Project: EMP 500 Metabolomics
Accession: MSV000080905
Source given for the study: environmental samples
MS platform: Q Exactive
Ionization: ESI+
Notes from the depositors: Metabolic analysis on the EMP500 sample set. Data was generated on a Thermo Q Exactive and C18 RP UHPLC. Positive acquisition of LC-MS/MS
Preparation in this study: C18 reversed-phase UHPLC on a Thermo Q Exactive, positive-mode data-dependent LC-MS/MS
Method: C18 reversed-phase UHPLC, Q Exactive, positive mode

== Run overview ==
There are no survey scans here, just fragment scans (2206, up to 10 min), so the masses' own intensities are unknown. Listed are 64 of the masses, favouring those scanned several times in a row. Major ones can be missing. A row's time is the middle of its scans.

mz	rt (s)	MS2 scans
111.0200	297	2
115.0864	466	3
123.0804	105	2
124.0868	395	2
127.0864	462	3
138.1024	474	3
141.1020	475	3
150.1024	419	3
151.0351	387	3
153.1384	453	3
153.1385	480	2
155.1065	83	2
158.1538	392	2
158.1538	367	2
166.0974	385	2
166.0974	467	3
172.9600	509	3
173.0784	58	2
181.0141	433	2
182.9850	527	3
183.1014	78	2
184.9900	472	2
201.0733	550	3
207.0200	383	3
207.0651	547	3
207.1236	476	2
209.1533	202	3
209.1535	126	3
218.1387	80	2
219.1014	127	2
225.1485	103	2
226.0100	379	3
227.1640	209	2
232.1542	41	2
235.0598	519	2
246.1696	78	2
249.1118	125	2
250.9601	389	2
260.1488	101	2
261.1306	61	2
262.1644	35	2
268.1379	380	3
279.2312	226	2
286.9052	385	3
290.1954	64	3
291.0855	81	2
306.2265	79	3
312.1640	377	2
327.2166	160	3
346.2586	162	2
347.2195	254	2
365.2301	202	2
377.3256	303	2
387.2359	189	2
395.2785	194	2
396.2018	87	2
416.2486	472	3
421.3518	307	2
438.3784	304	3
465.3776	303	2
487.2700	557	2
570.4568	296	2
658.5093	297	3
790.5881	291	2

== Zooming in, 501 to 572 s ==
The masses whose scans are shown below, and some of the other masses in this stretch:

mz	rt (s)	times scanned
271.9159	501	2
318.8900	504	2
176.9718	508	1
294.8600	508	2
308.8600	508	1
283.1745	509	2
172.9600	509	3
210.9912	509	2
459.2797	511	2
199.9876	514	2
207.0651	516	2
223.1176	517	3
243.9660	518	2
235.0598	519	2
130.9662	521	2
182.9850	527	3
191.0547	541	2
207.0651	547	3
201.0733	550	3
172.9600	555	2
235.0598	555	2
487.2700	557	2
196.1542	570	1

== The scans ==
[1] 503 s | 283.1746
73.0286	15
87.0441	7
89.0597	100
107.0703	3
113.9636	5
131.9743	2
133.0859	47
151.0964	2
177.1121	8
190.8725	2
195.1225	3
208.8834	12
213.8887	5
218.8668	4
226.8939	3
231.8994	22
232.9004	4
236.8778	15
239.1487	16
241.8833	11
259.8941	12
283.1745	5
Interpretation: [M+H]+ of C12H26O7; probably Hexaethylene glycol, OCCOCCOCCOCCOCCOCCO or a near isomer. Estimated probability 0.85. Class: Organooxygen compounds.
Ranked candidates for C12H26O7 [M+H]+: Hexaethylene glycol, OCCOCCOCCOCCOCCOCCO, p=0.43 | something else, p=0.57
Peak formulas, by exact mass: 283.1745 C12H27O7+ precursor | 239.1487 C10H23O6+ (C2H4O lost) | 177.1121 C8H17O4+ (C4H10O3 lost) | 133.0859 C6H13O3+ (C6H14O4 lost) | 89.0597 C4H9O2+ (C8H18O5 lost) | 87.0441 C4H7O2+ | 73.0286 C3H5O2+

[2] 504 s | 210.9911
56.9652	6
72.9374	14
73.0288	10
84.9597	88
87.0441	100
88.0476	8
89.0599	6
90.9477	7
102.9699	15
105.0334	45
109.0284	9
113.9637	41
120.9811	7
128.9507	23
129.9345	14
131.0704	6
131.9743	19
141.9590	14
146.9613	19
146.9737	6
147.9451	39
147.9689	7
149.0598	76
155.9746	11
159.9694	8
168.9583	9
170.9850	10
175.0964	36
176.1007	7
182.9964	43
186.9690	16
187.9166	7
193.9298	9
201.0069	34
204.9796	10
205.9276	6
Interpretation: Likely inorganic or metal-containing ion. This scan alone may not settle the call. Estimated probability 0.78.

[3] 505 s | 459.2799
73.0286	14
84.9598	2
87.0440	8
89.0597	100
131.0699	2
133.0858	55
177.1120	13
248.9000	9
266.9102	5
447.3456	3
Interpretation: [M+H]+ of C20H42O11; probably decaethylene glycol, OCCOCCOCCOCCOCCOCCOCCOCCOCCOCCO or a near isomer. Estimated probability 0.88. Class: Organooxygen compounds.
Ranked candidates for C20H42O11 [M+H]+: decaethylene glycol, OCCOCCOCCOCCOCCOCCOCCOCCOCCOCCO, p=0.46 | something else, p=0.54
Peak formulas, by exact mass: 177.1120 C8H17O4+ | 133.0858 C6H13O3+ | 89.0597 C4H9O2+ | 87.0440 C4H7O2+ | 73.0286 C3H5O2+

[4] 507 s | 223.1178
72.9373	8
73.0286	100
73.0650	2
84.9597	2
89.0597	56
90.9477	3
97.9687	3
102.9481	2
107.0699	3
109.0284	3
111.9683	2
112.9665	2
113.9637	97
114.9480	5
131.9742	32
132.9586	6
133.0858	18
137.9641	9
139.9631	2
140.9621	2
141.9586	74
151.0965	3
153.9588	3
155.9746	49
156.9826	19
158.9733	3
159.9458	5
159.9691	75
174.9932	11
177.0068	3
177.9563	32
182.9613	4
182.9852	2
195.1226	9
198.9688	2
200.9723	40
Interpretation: Tentatively 2-[2-[2-(2-hydroxyethoxy)ethoxy]ethoxy]ethyl formate, O=COCCOCCOCCOCCO or a related isomer (C9H18O6, [M+H]+). Some main peaks are unassigned, so the spectrum may be mixed.

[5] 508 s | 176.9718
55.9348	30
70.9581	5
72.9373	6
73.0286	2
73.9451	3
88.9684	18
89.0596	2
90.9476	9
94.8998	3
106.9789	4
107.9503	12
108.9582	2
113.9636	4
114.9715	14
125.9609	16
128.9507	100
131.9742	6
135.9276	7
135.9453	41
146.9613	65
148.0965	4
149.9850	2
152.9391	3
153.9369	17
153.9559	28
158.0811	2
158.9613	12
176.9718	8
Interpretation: Likely inorganic or metal-containing ion. Estimated probability 0.80.

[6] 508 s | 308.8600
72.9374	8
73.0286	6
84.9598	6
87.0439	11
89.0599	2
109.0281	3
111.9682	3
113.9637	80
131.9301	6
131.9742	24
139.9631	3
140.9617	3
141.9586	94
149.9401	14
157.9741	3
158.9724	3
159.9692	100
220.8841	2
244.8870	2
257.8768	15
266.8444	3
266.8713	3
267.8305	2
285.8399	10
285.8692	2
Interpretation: Likely inorganic or metal-containing ion. Estimated probability 0.80.

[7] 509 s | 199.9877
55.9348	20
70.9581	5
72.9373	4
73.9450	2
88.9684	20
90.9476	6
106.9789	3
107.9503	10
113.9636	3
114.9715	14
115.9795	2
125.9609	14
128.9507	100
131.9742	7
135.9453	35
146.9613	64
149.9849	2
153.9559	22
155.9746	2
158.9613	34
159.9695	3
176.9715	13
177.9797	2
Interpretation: Likely inorganic or metal-containing ion. Estimated probability 0.80.

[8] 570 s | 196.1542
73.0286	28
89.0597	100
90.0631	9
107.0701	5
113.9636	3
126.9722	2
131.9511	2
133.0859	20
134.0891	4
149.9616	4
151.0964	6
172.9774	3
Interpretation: [M+NH4]+ of C8H18O4; probably 2-[2-(2-Ethoxyethoxy)ethoxy]ethanol, CCOCCOCCOCCO or a near isomer. Estimated probability 0.78. Class: Organooxygen compounds.
Ranked candidates for C8H18O4 [M+NH4]+: 2-[2-(2-Ethoxyethoxy)ethoxy]ethanol, CCOCCOCCOCCO, p=0.40 | something else, p=0.60
Peak formulas, by exact mass: 151.0964 C6H15O4+ (C2H7N lost) | 133.0859 C6H13O3+ | 107.0701 C4H11O3+ (C4H11NO lost) | 89.0597 C4H9O2+ | 73.0286 C3H5O2+

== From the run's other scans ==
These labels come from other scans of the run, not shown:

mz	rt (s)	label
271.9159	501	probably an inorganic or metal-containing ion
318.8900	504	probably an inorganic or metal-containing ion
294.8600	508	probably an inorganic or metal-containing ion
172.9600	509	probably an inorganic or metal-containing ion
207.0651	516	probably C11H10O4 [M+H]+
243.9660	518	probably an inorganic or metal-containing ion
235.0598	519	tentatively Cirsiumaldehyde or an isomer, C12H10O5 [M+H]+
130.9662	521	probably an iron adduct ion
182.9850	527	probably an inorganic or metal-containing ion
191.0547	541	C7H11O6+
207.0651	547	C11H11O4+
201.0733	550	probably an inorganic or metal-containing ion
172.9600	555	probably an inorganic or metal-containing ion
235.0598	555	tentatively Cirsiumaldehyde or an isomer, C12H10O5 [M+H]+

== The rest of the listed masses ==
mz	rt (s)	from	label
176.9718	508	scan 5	probably an inorganic or metal-containing ion
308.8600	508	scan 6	probably an inorganic or metal-containing ion
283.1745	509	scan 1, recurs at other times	likely Hexaethylene glycol or an isomer, C12H26O7 [M+H]+, usually a lab contaminant (perhaps background, or a peak's tail)
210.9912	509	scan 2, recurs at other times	probably an inorganic or metal-containing ion (perhaps background, or a peak's tail)
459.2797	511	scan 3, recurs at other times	likely decaethylene glycol or an isomer, C20H42O11 [M+H]+, usually a lab contaminant (perhaps background, or a peak's tail)
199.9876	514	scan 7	probably an inorganic or metal-containing ion
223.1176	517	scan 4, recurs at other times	tentatively 2-[2-[2-(2-hydroxyethoxy)ethoxy]ethoxy]ethyl formate or an isomer, C9H18O6 [M+H]+ (the spectrum may be mixed), usually a lab contaminant (perhaps background, or a peak's tail)
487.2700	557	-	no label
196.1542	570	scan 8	likely 2-[2-(2-Ethoxyethoxy)ethoxy]ethanol or an isomer, C8H18O4 [M+NH4]+, usually a lab contaminant